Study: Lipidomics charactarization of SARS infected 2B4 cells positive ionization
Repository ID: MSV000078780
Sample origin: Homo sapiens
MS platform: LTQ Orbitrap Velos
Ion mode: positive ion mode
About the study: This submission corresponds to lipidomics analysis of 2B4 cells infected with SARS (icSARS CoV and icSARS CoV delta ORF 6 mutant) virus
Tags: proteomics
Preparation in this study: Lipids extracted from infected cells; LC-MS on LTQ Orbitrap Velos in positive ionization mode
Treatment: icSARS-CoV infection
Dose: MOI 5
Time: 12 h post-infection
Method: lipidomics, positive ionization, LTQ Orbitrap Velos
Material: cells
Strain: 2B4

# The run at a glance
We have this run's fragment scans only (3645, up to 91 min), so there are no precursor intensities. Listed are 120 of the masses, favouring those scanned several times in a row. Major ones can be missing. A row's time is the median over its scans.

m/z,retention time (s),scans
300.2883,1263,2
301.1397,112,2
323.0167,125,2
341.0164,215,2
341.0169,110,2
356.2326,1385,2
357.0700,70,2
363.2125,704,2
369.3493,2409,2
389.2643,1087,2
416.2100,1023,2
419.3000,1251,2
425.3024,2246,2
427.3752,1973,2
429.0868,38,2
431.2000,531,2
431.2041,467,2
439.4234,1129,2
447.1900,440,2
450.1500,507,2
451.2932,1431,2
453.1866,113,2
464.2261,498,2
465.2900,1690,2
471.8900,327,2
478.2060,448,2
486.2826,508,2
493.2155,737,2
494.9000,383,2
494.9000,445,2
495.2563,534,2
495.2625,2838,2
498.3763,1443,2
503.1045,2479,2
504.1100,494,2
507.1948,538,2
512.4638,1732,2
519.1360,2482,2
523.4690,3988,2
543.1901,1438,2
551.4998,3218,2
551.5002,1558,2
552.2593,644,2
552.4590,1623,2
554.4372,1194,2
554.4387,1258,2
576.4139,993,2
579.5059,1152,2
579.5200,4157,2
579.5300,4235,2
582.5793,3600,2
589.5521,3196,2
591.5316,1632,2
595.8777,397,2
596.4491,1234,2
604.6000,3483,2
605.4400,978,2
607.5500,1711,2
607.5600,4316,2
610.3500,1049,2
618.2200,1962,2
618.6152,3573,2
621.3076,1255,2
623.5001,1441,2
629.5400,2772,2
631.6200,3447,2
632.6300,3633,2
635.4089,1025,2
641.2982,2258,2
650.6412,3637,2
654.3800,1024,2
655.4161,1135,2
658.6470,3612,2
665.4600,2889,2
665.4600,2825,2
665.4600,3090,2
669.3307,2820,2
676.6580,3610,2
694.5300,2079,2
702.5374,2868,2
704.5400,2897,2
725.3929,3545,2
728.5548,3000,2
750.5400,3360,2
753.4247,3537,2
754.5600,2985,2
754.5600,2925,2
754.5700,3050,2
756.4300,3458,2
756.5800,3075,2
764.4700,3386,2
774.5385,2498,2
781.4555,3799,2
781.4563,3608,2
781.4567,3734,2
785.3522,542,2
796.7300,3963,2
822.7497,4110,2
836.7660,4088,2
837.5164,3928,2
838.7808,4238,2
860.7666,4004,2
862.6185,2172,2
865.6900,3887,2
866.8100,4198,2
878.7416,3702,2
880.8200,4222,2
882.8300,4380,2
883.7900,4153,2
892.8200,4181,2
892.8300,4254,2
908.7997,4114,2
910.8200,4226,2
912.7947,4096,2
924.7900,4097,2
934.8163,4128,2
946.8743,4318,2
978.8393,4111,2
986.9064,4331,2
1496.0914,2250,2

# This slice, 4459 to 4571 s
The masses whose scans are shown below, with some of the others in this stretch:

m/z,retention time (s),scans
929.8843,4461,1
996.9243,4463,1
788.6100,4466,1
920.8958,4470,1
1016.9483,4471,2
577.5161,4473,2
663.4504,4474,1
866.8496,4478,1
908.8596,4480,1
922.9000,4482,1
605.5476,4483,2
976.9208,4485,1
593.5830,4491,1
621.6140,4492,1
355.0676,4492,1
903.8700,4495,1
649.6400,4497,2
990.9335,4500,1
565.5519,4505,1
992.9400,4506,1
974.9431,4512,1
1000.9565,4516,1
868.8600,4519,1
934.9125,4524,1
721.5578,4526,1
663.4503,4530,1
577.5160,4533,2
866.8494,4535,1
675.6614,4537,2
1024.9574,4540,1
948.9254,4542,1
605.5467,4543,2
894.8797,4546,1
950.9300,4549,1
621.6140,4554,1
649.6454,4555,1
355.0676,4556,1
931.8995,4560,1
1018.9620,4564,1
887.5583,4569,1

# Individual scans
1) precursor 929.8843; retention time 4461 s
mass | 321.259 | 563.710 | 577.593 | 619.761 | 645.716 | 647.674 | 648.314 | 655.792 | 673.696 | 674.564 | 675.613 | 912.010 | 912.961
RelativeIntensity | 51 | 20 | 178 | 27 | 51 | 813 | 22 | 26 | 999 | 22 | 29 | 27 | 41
Best ion formula, uncertain: C61H117O5+. This scan alone may not settle the call. Some main peaks are unassigned, so the spectrum may be mixed.

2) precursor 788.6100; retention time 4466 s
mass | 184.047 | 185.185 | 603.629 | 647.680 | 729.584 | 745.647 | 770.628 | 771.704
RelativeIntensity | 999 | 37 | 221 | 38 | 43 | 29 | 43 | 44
Best ion formula, uncertain: C44H87NO8P+.

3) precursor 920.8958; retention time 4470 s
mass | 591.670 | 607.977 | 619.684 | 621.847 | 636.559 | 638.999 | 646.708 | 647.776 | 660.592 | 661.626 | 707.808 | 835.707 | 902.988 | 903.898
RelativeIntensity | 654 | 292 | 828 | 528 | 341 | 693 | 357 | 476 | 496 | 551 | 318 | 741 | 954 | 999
Best ion formula, uncertain: C59H118NO5+.

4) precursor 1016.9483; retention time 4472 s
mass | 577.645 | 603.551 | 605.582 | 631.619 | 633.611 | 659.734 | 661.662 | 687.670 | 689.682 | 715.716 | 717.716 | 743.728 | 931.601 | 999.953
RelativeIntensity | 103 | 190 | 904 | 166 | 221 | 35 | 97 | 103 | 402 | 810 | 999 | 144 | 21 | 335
Ion formula C65H126NO6+; adduct and structure open. This scan alone may not settle the call.
Annotated peaks:
- 999.953 C65H125NO5+•
- 605.582 C40H77O3+
- 603.551 C36H75O6+

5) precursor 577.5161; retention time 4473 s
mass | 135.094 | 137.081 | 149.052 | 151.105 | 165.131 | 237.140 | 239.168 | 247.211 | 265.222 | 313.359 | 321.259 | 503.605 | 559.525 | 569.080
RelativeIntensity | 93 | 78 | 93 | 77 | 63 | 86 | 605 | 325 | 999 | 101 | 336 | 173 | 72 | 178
Best ion formula, uncertain: C37H69O4+. This scan alone may not settle the call. Some main peaks are unassigned, so the spectrum may be mixed.

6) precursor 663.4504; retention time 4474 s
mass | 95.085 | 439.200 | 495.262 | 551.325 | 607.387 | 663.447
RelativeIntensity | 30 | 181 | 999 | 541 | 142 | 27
Likely Tris(2,4-di-tert-butylphenyl)phosphate, CC(C)(C)c1ccc(OP(=O)(Oc2ccc(C(C)(C)C)cc2C(C)(C)C)Oc2ccc(C(C)(C)C)cc2C(C)(C)C)c(C(C)(C)C)c1 or a close isomer (C42H63O4P, [M+H]+). Likely class: Organic phosphoric acids and derivatives.
Chance of each structure for C42H63O4P [M+H]+:
- 0.43 Tris(2,4-di-tert-butylphenyl)phosphate, CC(C)(C)c1ccc(OP(=O)(Oc2ccc(C(C)(C)C)cc2C(C)(C)C)Oc2ccc(C(C)(C)C)cc2C(C)(C)C)c(C(C)(C)C)c1
- 0.04 tris(3,5-ditert-butylphenyl) phosphate, CC(C)(C)c1cc(OP(=O)(Oc2cc(C(C)(C)C)cc(C(C)(C)C)c2)Oc2cc(C(C)(C)C)cc(C(C)(C)C)c2)cc(C(C)(C)C)c1
- 0.53 not listed
Annotated peaks:
- 663.447 C42H64O4P+ precursor
- 607.387 C38H56O4P+ loss of C4H8
- 551.325 C34H48O4P+
- 495.262 C30H40O4P+
- 439.200 C26H32O4P+

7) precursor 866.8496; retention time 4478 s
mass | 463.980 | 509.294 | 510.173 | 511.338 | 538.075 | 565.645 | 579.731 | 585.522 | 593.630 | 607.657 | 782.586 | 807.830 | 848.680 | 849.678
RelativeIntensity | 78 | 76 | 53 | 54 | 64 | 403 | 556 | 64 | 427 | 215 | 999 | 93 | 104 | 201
Best ion formula, uncertain: C55H112NO5+. This scan alone may not settle the call.

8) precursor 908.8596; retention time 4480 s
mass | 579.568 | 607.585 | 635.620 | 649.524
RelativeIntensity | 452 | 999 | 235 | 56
Ion formula C57H114NO6+; adduct and structure open.
Annotated peaks:
- 579.568 C38H75O3+

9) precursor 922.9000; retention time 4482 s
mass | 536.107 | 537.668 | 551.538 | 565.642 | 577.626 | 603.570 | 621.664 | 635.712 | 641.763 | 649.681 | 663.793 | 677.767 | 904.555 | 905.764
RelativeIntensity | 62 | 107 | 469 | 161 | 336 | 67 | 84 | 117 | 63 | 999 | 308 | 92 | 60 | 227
Best ion formula, uncertain: C59H118NO5+. The selected precursor is its M+2 isotope peak.

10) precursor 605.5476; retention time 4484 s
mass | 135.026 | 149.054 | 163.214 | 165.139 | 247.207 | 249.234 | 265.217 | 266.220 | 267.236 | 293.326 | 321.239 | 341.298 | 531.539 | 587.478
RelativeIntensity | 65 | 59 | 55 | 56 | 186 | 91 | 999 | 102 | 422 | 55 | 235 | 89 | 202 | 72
Ion formula C39H73O4+; adduct and structure open. This scan alone may not settle the call.

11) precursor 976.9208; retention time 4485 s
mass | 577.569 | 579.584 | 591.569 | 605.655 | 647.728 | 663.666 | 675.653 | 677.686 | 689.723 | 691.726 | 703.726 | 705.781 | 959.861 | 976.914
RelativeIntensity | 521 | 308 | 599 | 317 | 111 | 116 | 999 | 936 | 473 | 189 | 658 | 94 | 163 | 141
Best ion formula, uncertain: C62H122NO6+.

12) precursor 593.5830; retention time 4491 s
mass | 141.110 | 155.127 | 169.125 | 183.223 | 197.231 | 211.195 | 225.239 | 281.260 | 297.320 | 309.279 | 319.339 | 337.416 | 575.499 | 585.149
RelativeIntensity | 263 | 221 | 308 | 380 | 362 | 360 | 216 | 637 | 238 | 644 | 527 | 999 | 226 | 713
Best ion formula, uncertain: C39H77O3+. This scan alone may not settle the call. Some main peaks are unassigned, so the spectrum may be mixed.

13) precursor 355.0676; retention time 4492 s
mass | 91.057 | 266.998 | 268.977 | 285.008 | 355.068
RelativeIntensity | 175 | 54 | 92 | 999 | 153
Likely siloxane background ion.

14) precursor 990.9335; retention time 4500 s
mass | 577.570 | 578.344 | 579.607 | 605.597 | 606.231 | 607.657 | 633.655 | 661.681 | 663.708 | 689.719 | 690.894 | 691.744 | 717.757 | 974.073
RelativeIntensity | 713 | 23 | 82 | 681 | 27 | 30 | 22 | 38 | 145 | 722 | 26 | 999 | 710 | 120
Best ion formula, uncertain: C63H124NO6+. This scan alone may not settle the call.

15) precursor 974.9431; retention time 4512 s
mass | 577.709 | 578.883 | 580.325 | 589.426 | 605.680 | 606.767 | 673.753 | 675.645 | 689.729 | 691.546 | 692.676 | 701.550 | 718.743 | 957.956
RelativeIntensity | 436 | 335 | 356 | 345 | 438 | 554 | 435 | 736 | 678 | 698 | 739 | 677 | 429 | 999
Best ion formula, uncertain: C63H124NO5+. This scan alone may not settle the call.

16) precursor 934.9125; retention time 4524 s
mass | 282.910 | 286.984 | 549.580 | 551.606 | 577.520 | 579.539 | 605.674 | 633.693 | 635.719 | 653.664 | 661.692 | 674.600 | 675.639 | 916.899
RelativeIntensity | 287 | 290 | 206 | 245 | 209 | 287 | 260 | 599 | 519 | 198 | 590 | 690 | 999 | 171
Best ion formula, uncertain: C60H120NO5+. This scan alone may not settle the call.

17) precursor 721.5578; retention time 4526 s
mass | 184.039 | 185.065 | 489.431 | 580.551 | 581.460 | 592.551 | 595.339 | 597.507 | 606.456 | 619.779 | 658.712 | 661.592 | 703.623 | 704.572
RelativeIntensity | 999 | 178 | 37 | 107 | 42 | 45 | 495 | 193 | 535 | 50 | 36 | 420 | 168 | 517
Best ion formula, uncertain: C42H78N2O5P+. This scan alone may not settle the call.

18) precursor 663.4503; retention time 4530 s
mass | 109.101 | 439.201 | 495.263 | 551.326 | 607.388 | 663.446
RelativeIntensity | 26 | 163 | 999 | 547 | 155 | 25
Likely Tris(2,4-di-tert-butylphenyl)phosphate, CC(C)(C)c1ccc(OP(=O)(Oc2ccc(C(C)(C)C)cc2C(C)(C)C)Oc2ccc(C(C)(C)C)cc2C(C)(C)C)c(C(C)(C)C)c1 or a close isomer (C42H63O4P, [M+H]+).
Chance of each structure for C42H63O4P [M+H]+:
- 0.43 Tris(2,4-di-tert-butylphenyl)phosphate, CC(C)(C)c1ccc(OP(=O)(Oc2ccc(C(C)(C)C)cc2C(C)(C)C)Oc2ccc(C(C)(C)C)cc2C(C)(C)C)c(C(C)(C)C)c1
- 0.04 tris(3,5-ditert-butylphenyl) phosphate, CC(C)(C)c1cc(OP(=O)(Oc2cc(C(C)(C)C)cc(C(C)(C)C)c2)Oc2cc(C(C)(C)C)cc(C(C)(C)C)c2)cc(C(C)(C)C)c1
- 0.53 not listed
Annotated peaks:
- 663.446 C42H64O4P+ precursor
- 607.388 C38H56O4P+ loss of C4H8
- 551.326 C34H48O4P+
- 495.263 C30H40O4P+
- 439.201 C26H32O4P+

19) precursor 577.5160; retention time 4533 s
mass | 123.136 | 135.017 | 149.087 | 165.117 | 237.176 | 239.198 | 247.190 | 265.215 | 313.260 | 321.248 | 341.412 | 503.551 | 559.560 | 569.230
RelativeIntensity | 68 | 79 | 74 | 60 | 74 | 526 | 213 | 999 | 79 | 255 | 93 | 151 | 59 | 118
Best ion formula, uncertain: C37H69O4+.
Annotated peaks:
- 265.215 C17H29O2+
- 247.190 C13H27O4+

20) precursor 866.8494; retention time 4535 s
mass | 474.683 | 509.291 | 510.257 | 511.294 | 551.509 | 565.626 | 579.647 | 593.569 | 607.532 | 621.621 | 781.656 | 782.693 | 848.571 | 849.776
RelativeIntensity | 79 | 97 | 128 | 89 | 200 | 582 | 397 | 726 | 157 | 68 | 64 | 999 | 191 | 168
Best ion formula, uncertain: C55H112NO5+.

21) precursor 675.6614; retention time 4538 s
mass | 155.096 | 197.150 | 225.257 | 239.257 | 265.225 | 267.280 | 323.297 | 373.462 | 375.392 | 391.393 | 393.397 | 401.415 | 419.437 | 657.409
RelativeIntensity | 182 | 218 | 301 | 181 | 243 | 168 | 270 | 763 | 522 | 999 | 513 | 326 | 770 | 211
Best ion formula, uncertain: C45H87O3+. Some main peaks are unassigned, so the spectrum may be mixed.

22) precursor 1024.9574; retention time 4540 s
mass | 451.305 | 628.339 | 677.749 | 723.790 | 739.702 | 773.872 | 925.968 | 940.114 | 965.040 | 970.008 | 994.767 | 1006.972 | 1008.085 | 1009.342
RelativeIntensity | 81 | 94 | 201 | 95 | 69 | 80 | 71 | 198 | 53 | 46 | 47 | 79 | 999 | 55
Best ion formula, uncertain: C67H126NO5+. This scan alone may not settle the call. Some main peaks are unassigned, so the spectrum may be mixed.

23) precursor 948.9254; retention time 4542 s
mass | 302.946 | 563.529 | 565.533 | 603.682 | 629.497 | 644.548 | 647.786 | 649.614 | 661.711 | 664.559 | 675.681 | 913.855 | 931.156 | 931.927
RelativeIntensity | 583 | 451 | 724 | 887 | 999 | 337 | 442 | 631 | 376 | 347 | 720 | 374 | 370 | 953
Best ion formula, uncertain: C61H122NO5+. This scan alone may not settle the call.

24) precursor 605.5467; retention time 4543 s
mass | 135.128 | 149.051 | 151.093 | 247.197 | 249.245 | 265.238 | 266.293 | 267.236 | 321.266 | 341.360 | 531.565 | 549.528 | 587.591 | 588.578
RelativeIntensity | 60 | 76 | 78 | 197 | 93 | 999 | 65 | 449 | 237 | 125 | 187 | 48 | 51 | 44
Best ion formula, uncertain: C39H73O4+. This scan alone may not settle the call.

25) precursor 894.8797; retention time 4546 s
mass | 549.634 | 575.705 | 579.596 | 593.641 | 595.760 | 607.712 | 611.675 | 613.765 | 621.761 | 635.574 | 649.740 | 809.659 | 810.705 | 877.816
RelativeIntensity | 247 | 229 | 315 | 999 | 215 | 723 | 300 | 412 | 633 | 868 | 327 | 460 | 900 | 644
Best ion formula, uncertain: C57H116NO5+. This scan alone may not settle the call.

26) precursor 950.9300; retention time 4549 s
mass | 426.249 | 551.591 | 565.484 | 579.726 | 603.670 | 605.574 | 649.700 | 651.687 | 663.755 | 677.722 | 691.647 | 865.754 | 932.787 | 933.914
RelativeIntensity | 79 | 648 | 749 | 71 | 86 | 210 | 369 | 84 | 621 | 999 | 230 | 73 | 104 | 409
Best ion formula, uncertain: C61H122NO5+. The selected precursor is its M+2 isotope peak.

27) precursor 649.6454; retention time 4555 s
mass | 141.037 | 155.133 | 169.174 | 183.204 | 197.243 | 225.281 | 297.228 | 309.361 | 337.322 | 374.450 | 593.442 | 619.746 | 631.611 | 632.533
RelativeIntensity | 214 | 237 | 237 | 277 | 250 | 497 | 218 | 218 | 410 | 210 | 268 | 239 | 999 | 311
Best ion formula, uncertain: C43H85O3+. This scan alone may not settle the call. Some main peaks are unassigned, so the spectrum may be mixed.

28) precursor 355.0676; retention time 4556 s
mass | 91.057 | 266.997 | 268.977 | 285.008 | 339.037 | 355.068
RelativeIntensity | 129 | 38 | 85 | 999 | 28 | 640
Likely siloxane background ion.

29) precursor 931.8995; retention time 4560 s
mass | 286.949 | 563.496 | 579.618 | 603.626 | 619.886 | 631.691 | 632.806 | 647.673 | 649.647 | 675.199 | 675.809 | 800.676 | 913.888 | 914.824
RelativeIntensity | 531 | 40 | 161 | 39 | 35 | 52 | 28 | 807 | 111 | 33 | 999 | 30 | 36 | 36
Best ion formula, uncertain: C61H119O5+. Some main peaks are unassigned, so the spectrum may be mixed.

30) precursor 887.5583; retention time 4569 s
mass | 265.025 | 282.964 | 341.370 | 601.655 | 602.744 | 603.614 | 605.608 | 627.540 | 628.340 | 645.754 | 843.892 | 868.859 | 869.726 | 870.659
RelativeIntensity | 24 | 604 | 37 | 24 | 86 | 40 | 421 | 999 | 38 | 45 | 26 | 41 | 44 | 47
Best ion formula, uncertain: C47H84O13P+.

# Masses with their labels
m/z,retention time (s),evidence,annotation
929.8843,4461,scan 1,tentatively C61H117O5+ (the spectrum may be mixed)
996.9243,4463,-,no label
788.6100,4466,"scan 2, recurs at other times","tentatively C44H87NO8P+ (perhaps background, or a peak's tail)"
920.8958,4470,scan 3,tentatively C59H118NO5+
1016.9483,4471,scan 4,probably C65H126NO6+
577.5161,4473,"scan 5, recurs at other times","tentatively C37H69O4+ (the spectrum may be mixed) (perhaps background, or a peak's tail)"
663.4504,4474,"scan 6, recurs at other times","likely Tris(2,4-di-tert-butylphenyl)phosphate or an isomer, C42H63O4P [M+H]+, usually a lab contaminant (perhaps background, or a peak's tail)"
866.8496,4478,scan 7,tentatively C55H112NO5+
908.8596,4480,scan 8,C57H114NO6+
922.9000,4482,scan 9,perhaps an isotope peak of C59H118NO5+
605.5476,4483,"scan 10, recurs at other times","probably C39H73O4+ (perhaps background, or a peak's tail)"
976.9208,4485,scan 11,tentatively C62H122NO6+
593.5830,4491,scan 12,tentatively C39H77O3+ (the spectrum may be mixed)
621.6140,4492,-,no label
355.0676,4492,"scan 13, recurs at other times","probably a siloxane background ion (perhaps background, or a peak's tail)"
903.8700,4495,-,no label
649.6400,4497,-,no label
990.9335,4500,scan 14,tentatively C63H124NO6+
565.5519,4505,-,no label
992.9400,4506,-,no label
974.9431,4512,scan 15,tentatively C63H124NO5+
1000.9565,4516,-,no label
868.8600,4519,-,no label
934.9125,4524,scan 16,tentatively C60H120NO5+
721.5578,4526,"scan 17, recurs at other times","tentatively C42H78N2O5P+ (perhaps background, or a peak's tail)"
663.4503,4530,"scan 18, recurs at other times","likely Tris(2,4-di-tert-butylphenyl)phosphate or an isomer, C42H63O4P [M+H]+, usually a lab contaminant (perhaps background, or a peak's tail)"
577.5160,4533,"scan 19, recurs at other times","tentatively C37H69O4+ (perhaps background, or a peak's tail)"
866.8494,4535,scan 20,tentatively C55H112NO5+
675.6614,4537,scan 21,tentatively C45H87O3+ (the spectrum may be mixed)
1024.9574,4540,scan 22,tentatively C67H126NO5+ (the spectrum may be mixed)
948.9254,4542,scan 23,tentatively C61H122NO5+
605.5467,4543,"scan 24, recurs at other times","tentatively C39H73O4+ (perhaps background, or a peak's tail)"
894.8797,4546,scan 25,tentatively C57H116NO5+
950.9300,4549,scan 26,perhaps an isotope peak of C61H122NO5+
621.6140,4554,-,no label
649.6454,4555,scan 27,tentatively C43H85O3+ (the spectrum may be mixed)
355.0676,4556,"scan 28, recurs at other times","probably a siloxane background ion (perhaps background, or a peak's tail)"
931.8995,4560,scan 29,tentatively C61H119O5+ (the spectrum may be mixed)
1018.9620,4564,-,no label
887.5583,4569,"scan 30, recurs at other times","tentatively C47H84O13P+ (perhaps background, or a peak's tail)"